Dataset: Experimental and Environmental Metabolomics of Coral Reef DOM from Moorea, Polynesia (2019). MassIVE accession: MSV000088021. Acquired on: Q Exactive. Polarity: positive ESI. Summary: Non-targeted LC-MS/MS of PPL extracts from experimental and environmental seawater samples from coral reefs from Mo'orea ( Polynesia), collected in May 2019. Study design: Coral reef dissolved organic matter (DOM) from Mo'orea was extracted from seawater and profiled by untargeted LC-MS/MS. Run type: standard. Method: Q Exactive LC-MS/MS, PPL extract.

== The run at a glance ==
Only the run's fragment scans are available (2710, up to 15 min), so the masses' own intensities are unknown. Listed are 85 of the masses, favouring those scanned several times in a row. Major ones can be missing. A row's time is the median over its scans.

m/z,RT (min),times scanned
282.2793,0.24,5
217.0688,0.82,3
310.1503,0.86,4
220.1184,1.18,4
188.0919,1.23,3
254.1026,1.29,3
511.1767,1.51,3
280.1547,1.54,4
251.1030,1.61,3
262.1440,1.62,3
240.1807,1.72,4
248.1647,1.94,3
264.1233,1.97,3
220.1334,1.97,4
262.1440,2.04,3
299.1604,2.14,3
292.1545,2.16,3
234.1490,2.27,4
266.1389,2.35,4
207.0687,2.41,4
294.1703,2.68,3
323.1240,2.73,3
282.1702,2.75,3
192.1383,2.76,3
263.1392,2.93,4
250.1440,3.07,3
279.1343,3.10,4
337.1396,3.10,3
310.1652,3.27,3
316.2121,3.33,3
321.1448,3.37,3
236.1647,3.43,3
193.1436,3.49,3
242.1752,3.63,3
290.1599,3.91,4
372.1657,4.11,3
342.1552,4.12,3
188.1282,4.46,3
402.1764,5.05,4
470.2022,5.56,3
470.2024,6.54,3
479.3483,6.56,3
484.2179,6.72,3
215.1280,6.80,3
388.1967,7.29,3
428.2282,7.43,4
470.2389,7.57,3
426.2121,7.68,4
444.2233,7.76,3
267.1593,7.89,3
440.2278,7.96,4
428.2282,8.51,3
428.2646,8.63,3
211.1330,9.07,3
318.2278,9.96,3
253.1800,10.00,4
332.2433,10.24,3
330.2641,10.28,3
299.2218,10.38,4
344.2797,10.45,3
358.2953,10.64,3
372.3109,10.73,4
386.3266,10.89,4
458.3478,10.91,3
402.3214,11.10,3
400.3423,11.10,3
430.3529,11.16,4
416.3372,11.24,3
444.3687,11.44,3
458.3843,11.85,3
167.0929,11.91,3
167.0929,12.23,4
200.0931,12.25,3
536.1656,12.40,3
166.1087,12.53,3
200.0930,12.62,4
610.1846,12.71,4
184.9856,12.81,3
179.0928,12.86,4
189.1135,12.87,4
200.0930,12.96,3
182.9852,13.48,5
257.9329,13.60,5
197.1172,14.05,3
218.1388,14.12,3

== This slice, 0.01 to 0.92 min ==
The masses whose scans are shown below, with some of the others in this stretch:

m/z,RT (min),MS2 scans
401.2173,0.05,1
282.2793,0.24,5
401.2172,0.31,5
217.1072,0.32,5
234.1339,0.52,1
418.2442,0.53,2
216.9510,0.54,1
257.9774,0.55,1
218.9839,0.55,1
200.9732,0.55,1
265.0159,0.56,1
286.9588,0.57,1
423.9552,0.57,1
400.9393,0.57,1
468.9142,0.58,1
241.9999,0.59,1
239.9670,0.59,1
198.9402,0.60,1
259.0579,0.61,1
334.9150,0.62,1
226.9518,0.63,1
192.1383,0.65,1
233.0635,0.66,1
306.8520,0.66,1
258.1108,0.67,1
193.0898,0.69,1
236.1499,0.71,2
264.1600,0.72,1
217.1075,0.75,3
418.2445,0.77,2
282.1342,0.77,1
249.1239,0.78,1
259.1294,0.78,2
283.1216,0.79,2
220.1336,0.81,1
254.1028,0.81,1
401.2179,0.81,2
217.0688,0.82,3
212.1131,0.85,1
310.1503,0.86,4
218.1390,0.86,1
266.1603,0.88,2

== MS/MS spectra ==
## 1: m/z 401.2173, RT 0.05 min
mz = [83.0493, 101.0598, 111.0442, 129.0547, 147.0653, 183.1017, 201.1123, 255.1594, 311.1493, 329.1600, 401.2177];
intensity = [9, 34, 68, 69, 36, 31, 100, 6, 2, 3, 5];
The ion is C20H33O8+. Likely class: Carboxylic acids and derivatives.
Peak assignments: 401.2177 C20H33O8+ (precursor) | 255.1594 C14H23O4+ (loss of C6H10O4) | 201.1123 C10H17O4+ | 183.1017 C10H15O3+ | 147.0653 C6H11O4+ | 129.0547 C6H9O3+ | 111.0442 C6H7O2+ | 101.0598 C5H9O2+ | 83.0493 C5H7O+

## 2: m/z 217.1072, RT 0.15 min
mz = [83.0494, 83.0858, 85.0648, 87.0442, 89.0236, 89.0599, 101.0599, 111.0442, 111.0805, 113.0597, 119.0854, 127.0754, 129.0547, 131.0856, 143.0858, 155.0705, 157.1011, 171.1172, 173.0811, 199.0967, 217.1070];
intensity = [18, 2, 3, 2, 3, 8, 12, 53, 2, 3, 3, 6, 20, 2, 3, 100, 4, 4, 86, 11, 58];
The ion is C10H17O5+.
Peak assignments: 217.1070 C10H17O5+ (precursor) | 199.0967 C10H15O4+ (loss of H2O) | 173.0811 C8H13O4+ (loss of C2H4O) | 155.0705 C8H11O3+ (loss of C2H6O2) | 129.0547 C6H9O3+ (loss of C4H8O2) | 127.0754 C7H11O2+ (loss of C3H6O3) | 111.0442 C6H7O2+ (loss of C4H10O3) | 101.0599 C5H9O2+ (loss of C5H8O3) | 89.0599 C4H9O2+ (loss of C6H8O3) | 83.0494 C5H7O+ (loss of C5H10O4)

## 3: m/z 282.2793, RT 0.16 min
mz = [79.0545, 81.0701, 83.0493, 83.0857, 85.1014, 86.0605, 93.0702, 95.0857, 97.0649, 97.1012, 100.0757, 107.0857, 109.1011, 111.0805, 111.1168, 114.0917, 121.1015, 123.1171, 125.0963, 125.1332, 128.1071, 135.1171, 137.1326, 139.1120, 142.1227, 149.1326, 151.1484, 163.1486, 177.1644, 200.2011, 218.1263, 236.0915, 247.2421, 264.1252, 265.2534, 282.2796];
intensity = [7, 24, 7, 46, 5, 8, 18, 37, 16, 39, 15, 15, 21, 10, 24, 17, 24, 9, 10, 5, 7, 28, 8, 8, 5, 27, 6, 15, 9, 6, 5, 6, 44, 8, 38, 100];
[M+H]+ of C18H35NO. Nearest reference: FA 18:1 amide; the fit is partial.
Peak assignments: 282.2796 C18H36NO+ (precursor) | 265.2534 C18H33O+ (loss of NH3) | 247.2421 C18H31+ (loss of H2O + NH3) | 151.1484 C11H19+ (loss of C7H17NO) | 149.1326 C11H17+ | 142.1227 C8H16NO+ (loss of C10H20) | 139.1120 C9H15O+ (loss of C9H21N) | 137.1326 C10H17+ (loss of C8H19NO) | 135.1171 C10H15+ | 128.1071 C7H14NO+ (loss of C11H22) | 125.0963 C8H13O+ (loss of C10H23N) | 123.1171 C9H15+ (loss of C9H21NO) | 121.1015 C9H13+ | 114.0917 C6H12NO+ (loss of C12H24) | 111.1168 C8H15+ (loss of C10H21NO) | 109.1011 C8H13+ (loss of C10H23NO) | 107.0857 C8H11+ | 100.0757 C5H10NO+ (loss of C13H26) | 97.1012 C7H13+ (loss of C11H23NO) | 95.0857 C7H11+ (loss of C11H25NO) | 93.0702 C7H9+ | 86.0605 C4H8NO+ (loss of C14H28) | 85.1014 C6H13+ (loss of C12H23NO) | 83.0857 C6H11+ (loss of C12H25NO) | 81.0701 C6H9+ | 79.0545 C6H7+

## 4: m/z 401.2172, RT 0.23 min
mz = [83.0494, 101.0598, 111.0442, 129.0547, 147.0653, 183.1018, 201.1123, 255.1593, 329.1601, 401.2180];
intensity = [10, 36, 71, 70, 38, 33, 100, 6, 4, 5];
The ion is C20H33O8+. Likely class: Carboxylic acids and derivatives.
Peak assignments: 401.2180 C20H33O8+ (precursor) | 255.1593 C14H23O4+ (loss of C6H10O4) | 201.1123 C10H17O4+ | 183.1018 C10H15O3+ | 147.0653 C6H11O4+ | 129.0547 C6H9O3+ | 111.0442 C6H7O2+ | 101.0598 C5H9O2+ | 83.0494 C5H7O+

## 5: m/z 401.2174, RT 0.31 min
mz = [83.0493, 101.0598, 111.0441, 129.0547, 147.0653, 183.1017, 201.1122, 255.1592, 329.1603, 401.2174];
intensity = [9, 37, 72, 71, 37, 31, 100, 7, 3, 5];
The ion is C20H33O8+.
Peak assignments: 401.2174 C20H33O8+ (precursor) | 255.1592 C14H23O4+ (loss of C6H10O4) | 201.1122 C10H17O4+ | 183.1017 C10H15O3+ | 147.0653 C6H11O4+ | 129.0547 C6H9O3+ | 111.0441 C6H7O2+ | 101.0598 C5H9O2+ | 83.0493 C5H7O+

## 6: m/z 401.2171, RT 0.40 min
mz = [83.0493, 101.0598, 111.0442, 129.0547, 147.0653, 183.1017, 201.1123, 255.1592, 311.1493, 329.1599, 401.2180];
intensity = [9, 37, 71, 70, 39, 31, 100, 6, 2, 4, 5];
The ion is C20H33O8+. Likely class: Carboxylic acids and derivatives.
Peak assignments: 401.2180 C20H33O8+ (precursor) | 255.1592 C14H23O4+ (loss of C6H10O4) | 201.1123 C10H17O4+ | 183.1017 C10H15O3+ | 147.0653 C6H11O4+ | 129.0547 C6H9O3+ | 111.0442 C6H7O2+ | 101.0598 C5H9O2+ | 83.0493 C5H7O+

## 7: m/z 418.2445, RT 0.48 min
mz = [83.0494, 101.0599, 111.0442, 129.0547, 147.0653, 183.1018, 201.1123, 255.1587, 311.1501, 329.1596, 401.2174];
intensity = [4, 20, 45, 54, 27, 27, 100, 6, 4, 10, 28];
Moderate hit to (AA-BD)2 cylic, O=C1CCCCC(=O)OCCCCOC(=O)CCCCC(=O)OCCCCO1; C20H32O8 as [M+NH4]+. The formula is firmer than the structure.
Peak assignments: 401.2174 C20H33O8+ (loss of NH3) | 255.1587 C14H23O4+ (loss of C6H13NO4) | 201.1123 C10H17O4+ | 183.1018 C10H15O3+ | 147.0653 C6H11O4+ | 129.0547 C6H9O3+ | 111.0442 C6H7O2+ | 101.0599 C5H9O2+ | 83.0494 C5H7O+

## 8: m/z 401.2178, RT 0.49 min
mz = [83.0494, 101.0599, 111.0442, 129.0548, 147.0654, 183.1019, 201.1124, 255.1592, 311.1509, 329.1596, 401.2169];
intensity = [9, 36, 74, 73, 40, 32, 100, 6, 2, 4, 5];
The ion is C20H33O8+. Likely class: Carboxylic acids and derivatives.
Peak assignments: 401.2169 C20H33O8+ (precursor) | 255.1592 C14H23O4+ (loss of C6H10O4) | 201.1124 C10H17O4+ | 183.1019 C10H15O3+ | 147.0654 C6H11O4+ | 129.0548 C6H9O3+ | 111.0442 C6H7O2+ | 101.0599 C5H9O2+ | 83.0494 C5H7O+

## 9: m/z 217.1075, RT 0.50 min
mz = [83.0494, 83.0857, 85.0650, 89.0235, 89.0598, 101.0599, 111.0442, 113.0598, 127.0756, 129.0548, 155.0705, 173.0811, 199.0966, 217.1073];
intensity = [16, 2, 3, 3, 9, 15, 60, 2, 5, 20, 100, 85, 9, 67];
The ion is C10H17O5+.
Peak assignments: 217.1073 C10H17O5+ (precursor) | 199.0966 C10H15O4+ (loss of H2O) | 173.0811 C8H13O4+ (loss of C2H4O) | 155.0705 C8H11O3+ (loss of C2H6O2) | 129.0548 C6H9O3+ (loss of C4H8O2) | 127.0756 C7H11O2+ (loss of C3H6O3) | 111.0442 C6H7O2+ (loss of C4H10O3) | 101.0599 C5H9O2+ (loss of C5H8O3) | 89.0598 C4H9O2+ (loss of C6H8O3) | 83.0494 C5H7O+ (loss of C5H10O4)

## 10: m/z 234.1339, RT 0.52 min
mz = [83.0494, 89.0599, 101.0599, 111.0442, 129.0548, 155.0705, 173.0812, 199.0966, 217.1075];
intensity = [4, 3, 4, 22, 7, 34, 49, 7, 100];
The ion is C10H20NO5+.
Peak assignments: 217.1075 C10H17O5+ (loss of NH3) | 199.0966 C10H15O4+ (loss of H2O + NH3) | 173.0812 C8H13O4+ (loss of C2H7NO) | 155.0705 C8H11O3+ | 129.0548 C6H9O3+ (loss of C4H11NO2) | 111.0442 C6H7O2+

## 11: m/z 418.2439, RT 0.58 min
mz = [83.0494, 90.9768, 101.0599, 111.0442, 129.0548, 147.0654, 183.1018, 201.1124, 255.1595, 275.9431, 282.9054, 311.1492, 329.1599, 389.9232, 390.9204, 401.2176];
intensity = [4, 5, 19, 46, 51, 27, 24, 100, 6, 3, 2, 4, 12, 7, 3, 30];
Tentative: (AA-BD)2 cylic (C20H32O8, [M+NH4]+), O=C1CCCCC(=O)OCCCCOC(=O)CCCCC(=O)OCCCCO1, or a close isomer.
Peak assignments: 401.2176 C20H33O8+ (loss of NH3) | 255.1595 C14H23O4+ (loss of C6H13NO4) | 201.1124 C10H17O4+ | 183.1018 C10H15O3+ | 147.0654 C6H11O4+ | 129.0548 C6H9O3+ | 111.0442 C6H7O2+ | 101.0599 C5H9O2+ | 83.0494 C5H7O+

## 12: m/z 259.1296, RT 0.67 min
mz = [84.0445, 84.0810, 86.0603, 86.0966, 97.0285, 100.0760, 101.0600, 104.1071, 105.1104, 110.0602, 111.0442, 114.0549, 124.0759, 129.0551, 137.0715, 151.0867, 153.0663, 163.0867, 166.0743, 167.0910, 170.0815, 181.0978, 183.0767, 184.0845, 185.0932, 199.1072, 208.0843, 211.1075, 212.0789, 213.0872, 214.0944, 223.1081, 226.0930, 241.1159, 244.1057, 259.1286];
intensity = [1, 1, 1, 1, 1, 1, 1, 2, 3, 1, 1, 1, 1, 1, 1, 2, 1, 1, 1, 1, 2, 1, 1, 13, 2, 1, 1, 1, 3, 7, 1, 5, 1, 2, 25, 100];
Likely formula C11H18N2O5 ([M+H]+, ion C11H19N2O5+).
Peak assignments: 259.1286 C11H19N2O5+ (precursor) | 244.1057 C10H16N2O5+• | 223.1081 C11H15N2O3+ (loss of 2 H2O) | 213.0872 C9H13N2O4+ (loss of C2H6O) | 212.0789 C9H12N2O4+• | 211.1075 C10H15N2O3+ (loss of CH4O2) | 199.1072 C9H15N2O3+ (loss of C2H4O2) | 185.0932 C8H13N2O3+ (loss of C3H6O2) | 184.0845 C8H12N2O3+• | 170.0815 C8H12NO3+ (loss of C3H7NO2) | 163.0867 C9H11N2O+ | 151.0867 C8H11N2O+ (loss of C3H8O4) | 104.1071 C5H14NO+ (loss of C6H5NO4) | 86.0966 C5H12N+ (loss of C6H7NO5)
Candidates for C11H18N2O5 [M+H]+, with the chance of each: aplysiapalythine C, CN=C1CC(O)(CO)CC(NCC(=O)O)=C1OC (29%) | COC1=C(NC=C(O)CO)CC(O)(CO)CC1=N (in silico) (6%) | something else (65%)

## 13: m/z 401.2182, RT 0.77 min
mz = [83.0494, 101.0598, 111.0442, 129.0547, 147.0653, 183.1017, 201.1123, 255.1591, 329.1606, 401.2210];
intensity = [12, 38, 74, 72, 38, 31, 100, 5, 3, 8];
The ion is C20H33O8+. Likely class: Carboxylic acids and derivatives.
Peak assignments: 401.2210 C20H33O8+ (precursor) | 255.1591 C14H23O4+ (loss of C6H10O4) | 201.1123 C10H17O4+ | 183.1017 C10H15O3+ | 147.0653 C6H11O4+ | 129.0547 C6H9O3+ | 111.0442 C6H7O2+ | 101.0598 C5H9O2+ | 83.0494 C5H7O+

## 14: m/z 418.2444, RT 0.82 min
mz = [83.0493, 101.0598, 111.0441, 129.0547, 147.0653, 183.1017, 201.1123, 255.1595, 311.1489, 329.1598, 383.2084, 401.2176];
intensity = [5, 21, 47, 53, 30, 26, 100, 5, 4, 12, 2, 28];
[M+NH4]+ of C20H32O8. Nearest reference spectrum (AA-BD)2 cylic, O=C1CCCCC(=O)OCCCCOC(=O)CCCCC(=O)OCCCCO1; the fit is partial, so an isomer is as likely.
Peak assignments: 401.2176 C20H33O8+ (loss of NH3) | 255.1595 C14H23O4+ (loss of C6H13NO4) | 201.1123 C10H17O4+ | 183.1017 C10H15O3+ | 147.0653 C6H11O4+ | 129.0547 C6H9O3+ | 111.0441 C6H7O2+ | 101.0598 C5H9O2+ | 83.0493 C5H7O+

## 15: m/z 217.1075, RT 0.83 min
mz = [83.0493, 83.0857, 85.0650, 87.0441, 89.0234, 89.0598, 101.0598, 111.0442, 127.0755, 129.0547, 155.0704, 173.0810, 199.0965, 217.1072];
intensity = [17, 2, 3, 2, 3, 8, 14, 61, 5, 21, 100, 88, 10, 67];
The ion is C10H17O5+.
Peak assignments: 217.1072 C10H17O5+ (precursor) | 199.0965 C10H15O4+ (loss of H2O) | 173.0810 C8H13O4+ (loss of C2H4O) | 155.0704 C8H11O3+ (loss of C2H6O2) | 129.0547 C6H9O3+ (loss of C4H8O2) | 127.0755 C7H11O2+ (loss of C3H6O3) | 111.0442 C6H7O2+ (loss of C4H10O3) | 101.0598 C5H9O2+ (loss of C5H8O3) | 89.0598 C4H9O2+ (loss of C6H8O3) | 83.0493 C5H7O+ (loss of C5H10O4)

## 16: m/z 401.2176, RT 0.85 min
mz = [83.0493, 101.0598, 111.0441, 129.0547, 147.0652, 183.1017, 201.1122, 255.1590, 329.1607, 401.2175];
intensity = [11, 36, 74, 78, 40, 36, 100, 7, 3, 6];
The ion is C20H33O8+. Likely class: Carboxylic acids and derivatives.
Peak assignments: 401.2175 C20H33O8+ (precursor) | 255.1590 C14H23O4+ (loss of C6H10O4) | 201.1122 C10H17O4+ | 183.1017 C10H15O3+ | 147.0652 C6H11O4+ | 129.0547 C6H9O3+ | 111.0441 C6H7O2+ | 101.0598 C5H9O2+ | 83.0493 C5H7O+

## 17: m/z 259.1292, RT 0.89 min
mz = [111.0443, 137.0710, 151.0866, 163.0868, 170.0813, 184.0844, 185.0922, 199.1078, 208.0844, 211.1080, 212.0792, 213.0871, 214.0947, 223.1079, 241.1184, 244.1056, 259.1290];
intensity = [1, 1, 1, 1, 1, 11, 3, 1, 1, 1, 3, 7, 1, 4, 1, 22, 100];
Likely formula C11H18N2O5 ([M+H]+, ion C11H19N2O5+).
Peak assignments: 259.1290 C11H19N2O5+ (precursor) | 244.1056 C10H16N2O5+• | 241.1184 C11H17N2O4+ (loss of H2O) | 223.1079 C11H15N2O3+ (loss of 2 H2O) | 213.0871 C9H13N2O4+ (loss of C2H6O) | 212.0792 C9H12N2O4+• | 211.1080 C10H15N2O3+ (loss of CH4O2) | 199.1078 C9H15N2O3+ (loss of C2H4O2) | 185.0922 C8H13N2O3+ (loss of C3H6O2) | 184.0844 C8H12N2O3+• | 170.0813 C8H12NO3+ (loss of C3H7NO2) | 163.0868 C9H11N2O+ | 151.0866 C8H11N2O+ (loss of C3H8O4)
Candidates for C11H18N2O5 [M+H]+, with the chance of each: aplysiapalythine C, CN=C1CC(O)(CO)CC(NCC(=O)O)=C1OC (29%) | COC1=C(NC=C(O)CO)CC(O)(CO)CC1=N (in silico) (6%) | something else (65%)

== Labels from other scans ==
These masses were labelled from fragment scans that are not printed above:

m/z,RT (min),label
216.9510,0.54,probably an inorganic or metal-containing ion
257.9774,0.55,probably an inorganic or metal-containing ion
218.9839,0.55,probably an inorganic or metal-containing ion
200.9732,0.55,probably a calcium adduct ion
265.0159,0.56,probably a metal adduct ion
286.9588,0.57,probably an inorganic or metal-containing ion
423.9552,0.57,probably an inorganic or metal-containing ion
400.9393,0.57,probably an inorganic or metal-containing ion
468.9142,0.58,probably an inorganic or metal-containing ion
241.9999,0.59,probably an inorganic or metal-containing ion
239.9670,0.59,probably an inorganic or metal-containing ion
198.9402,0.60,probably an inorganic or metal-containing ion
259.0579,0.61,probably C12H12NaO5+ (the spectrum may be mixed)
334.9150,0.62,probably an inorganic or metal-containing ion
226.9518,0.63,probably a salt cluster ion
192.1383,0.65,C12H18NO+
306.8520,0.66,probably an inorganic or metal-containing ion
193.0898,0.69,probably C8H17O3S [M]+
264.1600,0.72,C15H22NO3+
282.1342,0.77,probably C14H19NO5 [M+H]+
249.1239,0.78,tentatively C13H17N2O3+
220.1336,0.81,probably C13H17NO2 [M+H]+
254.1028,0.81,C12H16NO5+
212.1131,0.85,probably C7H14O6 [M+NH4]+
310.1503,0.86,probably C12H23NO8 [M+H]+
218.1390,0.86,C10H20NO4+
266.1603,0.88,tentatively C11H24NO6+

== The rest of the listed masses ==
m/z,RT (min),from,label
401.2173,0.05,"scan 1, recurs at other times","C20H33O8+ (perhaps background, or a peak's tail)"
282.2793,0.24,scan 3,"tentatively FA 18:1 amide or an isomer, C18H35NO [M+H]+, usually a lab contaminant"
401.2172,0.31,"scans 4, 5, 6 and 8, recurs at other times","C20H33O8+ (perhaps background, or a peak's tail)"
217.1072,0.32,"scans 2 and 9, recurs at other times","C10H17O5+ (perhaps background, or a peak's tail)"
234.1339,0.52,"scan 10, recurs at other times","C10H20NO5+ (perhaps background, or a peak's tail)"
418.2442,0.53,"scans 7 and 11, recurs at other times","tentatively (AA-BD)2 cylic or an isomer, C20H32O8 [M+NH4]+, usually a lab contaminant (perhaps background, or a peak's tail)"
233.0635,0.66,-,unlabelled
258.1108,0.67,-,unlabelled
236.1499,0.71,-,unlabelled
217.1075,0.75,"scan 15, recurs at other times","C10H17O5+ (perhaps background, or a peak's tail)"
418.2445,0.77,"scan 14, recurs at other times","tentatively (AA-BD)2 cylic or an isomer, C20H32O8 [M+NH4]+, usually a lab contaminant (perhaps background, or a peak's tail)"
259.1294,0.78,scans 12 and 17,probably C11H18N2O5 [M+H]+
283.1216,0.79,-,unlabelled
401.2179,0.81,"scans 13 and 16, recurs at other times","C20H33O8+ (perhaps background, or a peak's tail)"
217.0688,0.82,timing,probably [M+Na]+ of the molecule that gives 212.1131 (C7H14O6)

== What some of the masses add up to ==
- At 0.85 min, 2 masses probably come from one molecule, C7H14O6: 212.1131 [M+NH4]+ and 217.0688 [M+Na]+.